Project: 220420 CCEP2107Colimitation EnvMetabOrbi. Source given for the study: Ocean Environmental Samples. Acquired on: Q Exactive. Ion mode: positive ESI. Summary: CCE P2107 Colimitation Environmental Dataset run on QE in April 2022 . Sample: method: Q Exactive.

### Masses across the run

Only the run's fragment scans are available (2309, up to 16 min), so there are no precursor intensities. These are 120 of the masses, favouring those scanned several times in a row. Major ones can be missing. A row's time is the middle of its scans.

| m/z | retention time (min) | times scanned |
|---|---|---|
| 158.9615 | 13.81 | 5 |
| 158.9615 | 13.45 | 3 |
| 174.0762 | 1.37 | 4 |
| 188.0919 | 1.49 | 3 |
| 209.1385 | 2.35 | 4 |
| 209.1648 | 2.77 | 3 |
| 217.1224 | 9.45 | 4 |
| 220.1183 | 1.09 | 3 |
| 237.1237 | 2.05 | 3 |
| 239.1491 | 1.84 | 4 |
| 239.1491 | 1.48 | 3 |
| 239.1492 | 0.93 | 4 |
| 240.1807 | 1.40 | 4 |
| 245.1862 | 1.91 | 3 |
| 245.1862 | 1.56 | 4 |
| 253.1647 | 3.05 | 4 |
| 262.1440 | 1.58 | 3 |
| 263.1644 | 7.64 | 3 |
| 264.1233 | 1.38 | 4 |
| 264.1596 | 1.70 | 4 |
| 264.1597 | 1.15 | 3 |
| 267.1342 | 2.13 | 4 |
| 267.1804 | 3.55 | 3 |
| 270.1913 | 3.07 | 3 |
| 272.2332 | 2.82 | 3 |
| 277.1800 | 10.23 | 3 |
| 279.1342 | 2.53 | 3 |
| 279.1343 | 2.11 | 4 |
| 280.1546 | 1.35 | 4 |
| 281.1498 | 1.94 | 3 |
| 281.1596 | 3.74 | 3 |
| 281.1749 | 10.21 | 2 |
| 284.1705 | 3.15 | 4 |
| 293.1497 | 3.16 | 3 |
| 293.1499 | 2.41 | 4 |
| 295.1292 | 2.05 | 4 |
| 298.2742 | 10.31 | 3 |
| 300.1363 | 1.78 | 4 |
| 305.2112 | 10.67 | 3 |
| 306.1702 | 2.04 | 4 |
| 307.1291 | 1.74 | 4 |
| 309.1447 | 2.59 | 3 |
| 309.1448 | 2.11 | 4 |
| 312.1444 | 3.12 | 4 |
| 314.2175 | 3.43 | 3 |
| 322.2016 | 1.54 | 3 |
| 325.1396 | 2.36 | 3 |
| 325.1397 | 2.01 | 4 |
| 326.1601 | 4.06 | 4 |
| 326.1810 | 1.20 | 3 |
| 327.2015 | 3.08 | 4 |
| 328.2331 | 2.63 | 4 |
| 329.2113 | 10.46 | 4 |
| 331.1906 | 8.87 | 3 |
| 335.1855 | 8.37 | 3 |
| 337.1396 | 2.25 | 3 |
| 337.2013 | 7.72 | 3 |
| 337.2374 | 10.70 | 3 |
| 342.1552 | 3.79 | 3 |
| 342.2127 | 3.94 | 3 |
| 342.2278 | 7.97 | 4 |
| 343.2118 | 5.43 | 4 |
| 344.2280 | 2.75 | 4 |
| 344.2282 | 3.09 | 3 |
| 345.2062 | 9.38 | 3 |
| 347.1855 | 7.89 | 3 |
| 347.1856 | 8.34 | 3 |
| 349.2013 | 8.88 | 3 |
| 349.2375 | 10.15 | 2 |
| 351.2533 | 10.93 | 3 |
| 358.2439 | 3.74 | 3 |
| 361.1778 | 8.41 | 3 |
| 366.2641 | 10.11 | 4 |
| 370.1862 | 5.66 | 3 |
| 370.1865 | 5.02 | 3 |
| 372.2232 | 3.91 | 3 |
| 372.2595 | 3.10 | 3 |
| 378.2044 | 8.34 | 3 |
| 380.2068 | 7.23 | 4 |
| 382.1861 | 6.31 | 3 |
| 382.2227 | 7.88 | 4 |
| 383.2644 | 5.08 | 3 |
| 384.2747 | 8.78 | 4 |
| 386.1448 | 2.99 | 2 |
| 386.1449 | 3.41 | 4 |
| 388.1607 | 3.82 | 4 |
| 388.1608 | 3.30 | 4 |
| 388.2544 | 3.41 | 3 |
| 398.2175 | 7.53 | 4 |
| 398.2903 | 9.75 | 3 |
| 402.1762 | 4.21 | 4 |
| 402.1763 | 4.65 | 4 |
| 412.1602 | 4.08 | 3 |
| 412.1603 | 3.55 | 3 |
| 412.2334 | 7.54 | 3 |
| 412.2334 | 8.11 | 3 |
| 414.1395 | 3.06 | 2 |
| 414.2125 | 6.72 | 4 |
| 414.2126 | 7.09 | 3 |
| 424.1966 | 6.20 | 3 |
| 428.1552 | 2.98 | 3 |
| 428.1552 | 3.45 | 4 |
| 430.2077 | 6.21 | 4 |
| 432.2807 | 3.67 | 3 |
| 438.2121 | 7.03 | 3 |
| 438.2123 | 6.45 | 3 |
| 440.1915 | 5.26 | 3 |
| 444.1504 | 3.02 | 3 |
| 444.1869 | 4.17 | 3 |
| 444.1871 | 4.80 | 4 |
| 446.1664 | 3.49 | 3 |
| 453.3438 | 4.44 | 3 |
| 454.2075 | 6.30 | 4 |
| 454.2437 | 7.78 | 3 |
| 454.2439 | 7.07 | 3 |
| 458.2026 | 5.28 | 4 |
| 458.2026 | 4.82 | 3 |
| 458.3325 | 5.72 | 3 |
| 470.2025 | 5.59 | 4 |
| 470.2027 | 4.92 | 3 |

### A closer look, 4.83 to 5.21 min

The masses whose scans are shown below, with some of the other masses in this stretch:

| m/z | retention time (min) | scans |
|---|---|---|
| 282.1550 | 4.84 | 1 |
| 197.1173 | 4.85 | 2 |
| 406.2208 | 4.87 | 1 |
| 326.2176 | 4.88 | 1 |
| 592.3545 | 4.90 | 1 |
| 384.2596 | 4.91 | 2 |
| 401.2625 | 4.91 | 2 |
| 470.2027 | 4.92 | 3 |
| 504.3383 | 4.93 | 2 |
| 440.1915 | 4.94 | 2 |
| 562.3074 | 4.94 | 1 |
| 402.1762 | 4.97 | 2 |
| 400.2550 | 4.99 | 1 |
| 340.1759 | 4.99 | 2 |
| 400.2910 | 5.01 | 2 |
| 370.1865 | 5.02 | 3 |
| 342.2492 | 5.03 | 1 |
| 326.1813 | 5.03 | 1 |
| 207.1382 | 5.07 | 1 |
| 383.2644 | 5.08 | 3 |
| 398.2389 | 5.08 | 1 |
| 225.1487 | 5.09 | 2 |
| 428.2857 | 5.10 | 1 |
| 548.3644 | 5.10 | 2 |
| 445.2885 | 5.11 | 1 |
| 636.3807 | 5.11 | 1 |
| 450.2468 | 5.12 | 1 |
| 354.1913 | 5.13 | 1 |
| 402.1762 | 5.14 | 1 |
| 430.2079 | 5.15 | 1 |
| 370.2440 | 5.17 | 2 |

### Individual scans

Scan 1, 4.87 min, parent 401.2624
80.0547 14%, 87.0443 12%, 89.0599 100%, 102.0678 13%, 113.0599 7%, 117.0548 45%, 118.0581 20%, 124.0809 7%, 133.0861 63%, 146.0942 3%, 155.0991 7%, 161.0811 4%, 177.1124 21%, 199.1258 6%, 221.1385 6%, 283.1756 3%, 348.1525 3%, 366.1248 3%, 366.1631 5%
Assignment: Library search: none. No formula scored well. By mass alone: 133.0861 C6H13O3+, 117.0548 C5H9O3+, 113.0599 C6H9O2+, 89.0599 C4H9O2+, 87.0443 C4H7O2+. Commonly read as 133.0861 (polyethylene glycol unit), 89.0599 (polyethylene glycol unit), though other structures fit.

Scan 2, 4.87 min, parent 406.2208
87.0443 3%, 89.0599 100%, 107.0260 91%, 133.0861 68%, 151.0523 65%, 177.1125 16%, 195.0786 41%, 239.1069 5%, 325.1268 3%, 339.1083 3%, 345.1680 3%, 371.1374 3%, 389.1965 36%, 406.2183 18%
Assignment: Assigned product ions: 107.0260 C4H8ClO+, 89.0599 C4H9O2+. [M+NH4]+ of C16H33ClO8; best candidate, uncertain: OCCOCCOCCOCCOCCOCCOCCOCCCl. Class: Organooxygen compounds.
Possible structures for C16H33ClO8 [M+NH4]+ (probability): OCCOCCOCCOCCOCCOCCOCCOCCCl, p=0.68; other, p=0.32

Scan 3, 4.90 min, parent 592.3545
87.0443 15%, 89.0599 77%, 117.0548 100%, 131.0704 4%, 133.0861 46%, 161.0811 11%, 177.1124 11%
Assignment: Assigned ions: 117.0548 C5H9O3+, 89.0599 C4H9O2+. [M+NH4]+ of C25H50O14, probably COC(=O)COCCOCCOCCOCCOCCOCCOCCOCCOCCOCCOCCO. Class: Carboxylic acids and derivatives.
Possible structures for C25H50O14 [M+NH4]+ (probability): COC(=O)COCCOCCOCCOCCOCCOCCOCCOCCOCCOCCOCCO, p=0.74; other, p=0.26

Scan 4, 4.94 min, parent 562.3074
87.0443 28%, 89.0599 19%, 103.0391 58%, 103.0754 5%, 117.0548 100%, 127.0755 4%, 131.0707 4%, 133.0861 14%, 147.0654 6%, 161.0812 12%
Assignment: Peaks explained: 117.0548 C5H9O3+, 103.0391 C4H7O3+, 89.0599 C4H9O2+, 87.0443 C4H7O2+. [M+NH4]+ of C23H44O14; best candidate, uncertain: COC(=O)COCCOCCOCCOCCOCCOCCOCCOCCOCCOCC(=O)O. Class: Carboxylic acids and derivatives.
Possible structures for C23H44O14 [M+NH4]+ (probability): COC(=O)COCCOCCOCCOCCOCCOCCOCCOCCOCCOCC(=O)O, p=0.61; other, p=0.39

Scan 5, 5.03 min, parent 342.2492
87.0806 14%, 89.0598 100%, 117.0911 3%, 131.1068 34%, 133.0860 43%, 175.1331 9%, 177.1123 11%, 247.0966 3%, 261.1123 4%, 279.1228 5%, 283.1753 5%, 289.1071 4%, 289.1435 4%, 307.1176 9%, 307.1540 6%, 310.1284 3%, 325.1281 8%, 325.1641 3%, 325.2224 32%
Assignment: [M+NH4]+ of C15H32O7; best candidate, uncertain: CCCOCCOCCOCCOCCOCCOCCO. Class: Organooxygen compounds.
Possible structures for C15H32O7 [M+NH4]+ (probability): CCCOCCOCCOCCOCCOCCOCCO, p=0.63; other, p=0.37

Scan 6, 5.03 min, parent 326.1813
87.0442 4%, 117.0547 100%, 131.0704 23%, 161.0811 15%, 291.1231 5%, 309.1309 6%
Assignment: Fragment formulas: 161.0811 C7H13O4+, 131.0704 C6H11O3+, 117.0547 C5H9O3+. [M+NH4]+ of C13H24O8; a weak lead is COC(=O)CCOCCOCCOCCOCC(=O)OC or something close to it. Class: Carboxylic acids and derivatives.
Possible structures for C13H24O8 [M+NH4]+ (probability): COC(=O)CCOCCOCCOCCOCC(=O)OC, p=0.18; COC(=O)COCCOCCOCCOCCOCC=O, p=0.15; COC(=O)CCOCCOCCOCCOCCC(=O)O, p=0.04; other, p=0.63

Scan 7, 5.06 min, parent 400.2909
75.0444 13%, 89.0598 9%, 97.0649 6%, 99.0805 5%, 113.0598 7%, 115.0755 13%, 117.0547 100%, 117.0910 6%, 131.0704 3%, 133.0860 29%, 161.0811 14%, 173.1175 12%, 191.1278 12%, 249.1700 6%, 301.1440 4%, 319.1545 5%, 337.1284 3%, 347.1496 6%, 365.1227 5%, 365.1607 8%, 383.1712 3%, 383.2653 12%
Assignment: Fragments: 133.0860 C6H13O3+, 117.0547 C5H9O3+. C18H42NO8+; most likely C18H38O8 as [M+NH4]+. No structure assigned. Class: Organooxygen compounds.

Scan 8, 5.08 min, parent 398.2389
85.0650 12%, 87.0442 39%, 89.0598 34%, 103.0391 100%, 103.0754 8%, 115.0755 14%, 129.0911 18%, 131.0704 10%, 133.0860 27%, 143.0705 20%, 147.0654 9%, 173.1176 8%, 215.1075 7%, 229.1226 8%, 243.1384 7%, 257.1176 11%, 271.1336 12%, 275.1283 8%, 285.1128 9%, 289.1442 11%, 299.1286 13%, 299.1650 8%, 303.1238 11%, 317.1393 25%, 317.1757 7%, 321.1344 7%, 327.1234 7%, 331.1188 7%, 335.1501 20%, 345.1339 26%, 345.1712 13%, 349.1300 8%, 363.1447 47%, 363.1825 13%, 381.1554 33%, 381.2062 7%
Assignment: Fragments: 133.0860 C6H13O3+, 103.0391 C4H7O3+, 89.0598 C4H9O2+, 87.0442 C4H7O2+. [M+NH4]+ of C17H32O9; a weak lead is C=CCOCCOCCOCCOCCOCCOCCOCC(=O)O or something close to it.
Possible structures for C17H32O9 [M+NH4]+ (probability): C=CCOCCOCCOCCOCCOCCOCCOCC(=O)O, p=0.37; other, p=0.63

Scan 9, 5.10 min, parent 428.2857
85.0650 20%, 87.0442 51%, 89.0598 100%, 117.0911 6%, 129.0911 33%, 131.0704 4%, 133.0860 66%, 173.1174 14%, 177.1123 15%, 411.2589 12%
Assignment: Assigned product ions: 133.0860 C6H13O3+, 89.0598 C4H9O2+, 87.0442 C4H7O2+. [M+NH4]+ of C19H38O9; best candidate, uncertain: C=CCOCCOCCOCCOCCOCCOCCOCCOCCO.
Possible structures for C19H38O9 [M+NH4]+ (probability): C=CCOCCOCCOCCOCCOCCOCCOCCOCCO, p=0.62; C=C(C)OCCOCCOCCOCCOCCOCCOCCOCCO, p=0.05; other, p=0.33

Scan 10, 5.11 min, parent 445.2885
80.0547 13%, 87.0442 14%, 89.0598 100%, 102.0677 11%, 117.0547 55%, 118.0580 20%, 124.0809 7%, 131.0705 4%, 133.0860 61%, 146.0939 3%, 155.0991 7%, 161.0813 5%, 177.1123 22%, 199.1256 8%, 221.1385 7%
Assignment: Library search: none. No formula scored well. By mass alone: 133.0860 C6H13O3+, 117.0547 C5H9O3+, 89.0598 C4H9O2+, 87.0442 C4H7O2+. Commonly read as 133.0860 (polyethylene glycol unit), 89.0598 (polyethylene glycol unit), though other structures fit.

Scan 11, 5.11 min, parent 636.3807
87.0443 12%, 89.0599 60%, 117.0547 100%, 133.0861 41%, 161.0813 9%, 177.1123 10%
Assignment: Assigned product ions: 177.1123 C8H17O4+, 161.0813 C7H13O4+, 133.0861 C6H13O3+, 117.0547 C5H9O3+, 89.0599 C4H9O2+, 87.0443 C4H7O2+. [M+NH4]+ of C27H54O15, probably COC(=O)COCCOCCOCCOCCOCCOCCOCCOCCOCCOCCOCCOCCO. Class: Carboxylic acids and derivatives.
Possible structures for C27H54O15 [M+NH4]+ (probability): COC(=O)COCCOCCOCCOCCOCCOCCOCCOCCOCCOCCOCCOCCO, p=0.73; O=C(O)CCOCCOCCOCCOCCOCCOCCOCCOCCOCCOCCOCCOCCO, p=0.06; other, p=0.21

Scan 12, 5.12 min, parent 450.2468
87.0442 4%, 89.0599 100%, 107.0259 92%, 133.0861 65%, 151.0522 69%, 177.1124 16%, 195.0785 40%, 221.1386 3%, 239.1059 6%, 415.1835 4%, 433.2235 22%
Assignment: Fragment formulas: 151.0522 C6H12ClO2+, 133.0861 C6H13O3+, 107.0259 C4H8ClO+, 89.0599 C4H9O2+. [M+NH4]+ of C18H37ClO9, probably OCCOCCOCCOCCOCCOCCOCCOCCOCCCl. Class: Organooxygen compounds.
Possible structures for C18H37ClO9 [M+NH4]+ (probability): OCCOCCOCCOCCOCCOCCOCCOCCOCCCl, p=0.77; other, p=0.23

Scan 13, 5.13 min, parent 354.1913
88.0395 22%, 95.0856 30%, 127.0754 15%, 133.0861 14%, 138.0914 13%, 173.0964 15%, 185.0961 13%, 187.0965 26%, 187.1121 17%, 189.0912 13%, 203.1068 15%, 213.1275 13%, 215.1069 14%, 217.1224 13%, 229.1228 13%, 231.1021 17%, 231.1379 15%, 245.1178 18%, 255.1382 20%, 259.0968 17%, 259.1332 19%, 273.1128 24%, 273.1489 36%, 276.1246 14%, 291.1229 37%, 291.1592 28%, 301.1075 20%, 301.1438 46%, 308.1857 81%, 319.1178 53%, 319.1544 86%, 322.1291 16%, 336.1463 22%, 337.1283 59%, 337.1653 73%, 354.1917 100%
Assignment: Peaks explained: 337.1653 C18H25O6+, 319.1544 C18H23O5+, 308.1857 C17H26NO4+, 301.1438 C18H21O4+, 291.1229 C16H19O5+, 273.1489 C17H21O3+. C18H28NO6+; most likely C18H27NO6 as [M+H]+. No structure assigned.

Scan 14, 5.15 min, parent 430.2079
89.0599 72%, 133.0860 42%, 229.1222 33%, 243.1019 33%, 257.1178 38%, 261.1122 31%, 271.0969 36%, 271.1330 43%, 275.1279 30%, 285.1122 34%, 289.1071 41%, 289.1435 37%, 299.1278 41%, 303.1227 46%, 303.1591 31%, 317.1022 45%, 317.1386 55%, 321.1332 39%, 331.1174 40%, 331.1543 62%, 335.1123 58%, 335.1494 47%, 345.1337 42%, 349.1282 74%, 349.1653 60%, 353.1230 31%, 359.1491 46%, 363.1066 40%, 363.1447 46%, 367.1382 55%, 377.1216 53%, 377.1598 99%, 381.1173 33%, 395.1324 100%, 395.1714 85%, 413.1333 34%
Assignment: Assigned product ions: 395.1714 C20H27O8+, 377.1598 C20H25O7+, 349.1282 C18H21O7+. C20H32NO9+; most likely C20H28O9 as [M+NH4]+. No structure assigned.

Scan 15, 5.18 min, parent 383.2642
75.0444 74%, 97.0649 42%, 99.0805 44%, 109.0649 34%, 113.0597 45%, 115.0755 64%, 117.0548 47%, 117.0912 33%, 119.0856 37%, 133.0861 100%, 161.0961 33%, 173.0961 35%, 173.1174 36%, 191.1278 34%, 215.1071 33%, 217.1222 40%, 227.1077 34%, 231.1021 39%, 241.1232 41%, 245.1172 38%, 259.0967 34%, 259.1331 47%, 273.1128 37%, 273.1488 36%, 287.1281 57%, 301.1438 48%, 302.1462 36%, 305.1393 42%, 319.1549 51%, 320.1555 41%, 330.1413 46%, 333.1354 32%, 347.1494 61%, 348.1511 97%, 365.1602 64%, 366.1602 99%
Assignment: Appears at about the same time as scan 7, and the two masses fit one molecule, C18H38O8, as [M+NH4]+ there and [M+H]+ here. So this ion is probably C18H39O8+.

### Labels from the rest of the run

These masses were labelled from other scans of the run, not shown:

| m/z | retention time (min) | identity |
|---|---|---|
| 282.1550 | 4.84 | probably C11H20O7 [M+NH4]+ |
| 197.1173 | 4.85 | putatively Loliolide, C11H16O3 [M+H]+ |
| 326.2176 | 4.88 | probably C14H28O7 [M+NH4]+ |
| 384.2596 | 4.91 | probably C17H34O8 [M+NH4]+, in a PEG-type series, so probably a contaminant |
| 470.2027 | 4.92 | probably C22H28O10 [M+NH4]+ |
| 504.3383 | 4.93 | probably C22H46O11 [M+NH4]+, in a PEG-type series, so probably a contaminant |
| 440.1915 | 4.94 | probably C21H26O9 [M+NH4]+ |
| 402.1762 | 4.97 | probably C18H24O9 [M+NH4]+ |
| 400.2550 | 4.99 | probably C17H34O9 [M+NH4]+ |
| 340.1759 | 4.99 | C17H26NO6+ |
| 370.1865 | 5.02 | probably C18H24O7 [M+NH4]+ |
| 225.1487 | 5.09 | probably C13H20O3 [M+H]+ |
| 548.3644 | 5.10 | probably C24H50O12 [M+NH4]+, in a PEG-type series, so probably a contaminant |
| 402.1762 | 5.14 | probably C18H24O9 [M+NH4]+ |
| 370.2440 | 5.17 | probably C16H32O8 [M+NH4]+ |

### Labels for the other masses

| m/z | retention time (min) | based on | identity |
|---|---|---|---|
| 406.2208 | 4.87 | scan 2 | tentatively OCCOCCOCCOCCOCCOCCOCCOCCCl, C16H33ClO8 [M+NH4]+, usually a lab contaminant |
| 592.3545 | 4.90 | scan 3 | likely COC(=O)COCCOCCOCCOCCOCCOCCOCCOCCOCCOCCOCCO, C25H50O14 [M+NH4]+, usually a lab contaminant |
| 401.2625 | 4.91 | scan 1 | unknown |
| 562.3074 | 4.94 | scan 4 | tentatively COC(=O)COCCOCCOCCOCCOCCOCCOCCOCCOCCOCC(=O)O, C23H44O14 [M+NH4]+, usually a lab contaminant |
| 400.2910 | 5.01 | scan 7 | probably C18H38O8 [M+NH4]+ |
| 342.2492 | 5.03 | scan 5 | tentatively CCCOCCOCCOCCOCCOCCOCCO, C15H32O7 [M+NH4]+, usually a lab contaminant |
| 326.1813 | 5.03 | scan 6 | tentatively COC(=O)CCOCCOCCOCCOCC(=O)OC or an isomer, C13H24O8 [M+NH4]+, usually a lab contaminant |
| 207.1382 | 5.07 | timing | probably [M+H-H2O]+ of the molecule that gives 225.1487 (C13H20O3) |
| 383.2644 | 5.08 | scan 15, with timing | probably [M+H]+ of the molecule that gives 400.2910 (C18H38O8) |
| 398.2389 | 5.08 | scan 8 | tentatively C=CCOCCOCCOCCOCCOCCOCCOCC(=O)O or an isomer, C17H32O9 [M+NH4]+, usually a lab contaminant |
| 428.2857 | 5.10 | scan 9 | tentatively C=CCOCCOCCOCCOCCOCCOCCOCCOCCO, C19H38O9 [M+NH4]+, usually a lab contaminant |
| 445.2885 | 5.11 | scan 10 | unknown |
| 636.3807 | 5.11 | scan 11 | likely COC(=O)COCCOCCOCCOCCOCCOCCOCCOCCOCCOCCOCCOCCO, C27H54O15 [M+NH4]+, usually a lab contaminant |
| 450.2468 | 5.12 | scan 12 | likely OCCOCCOCCOCCOCCOCCOCCOCCOCCCl, C18H37ClO9 [M+NH4]+, usually a lab contaminant |
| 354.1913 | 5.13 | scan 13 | probably C18H27NO6 [M+H]+ |
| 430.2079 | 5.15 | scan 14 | probably C20H28O9 [M+NH4]+ |

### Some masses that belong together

- At 5.01 min, 2 masses probably come from one molecule, C18H38O8: 400.2910 [M+NH4]+ and 383.2644 [M+H]+.
- At 5.09 min, 2 masses probably come from one molecule, C13H20O3: 225.1487 [M+H]+ and 207.1382 [M+H-H2O]+.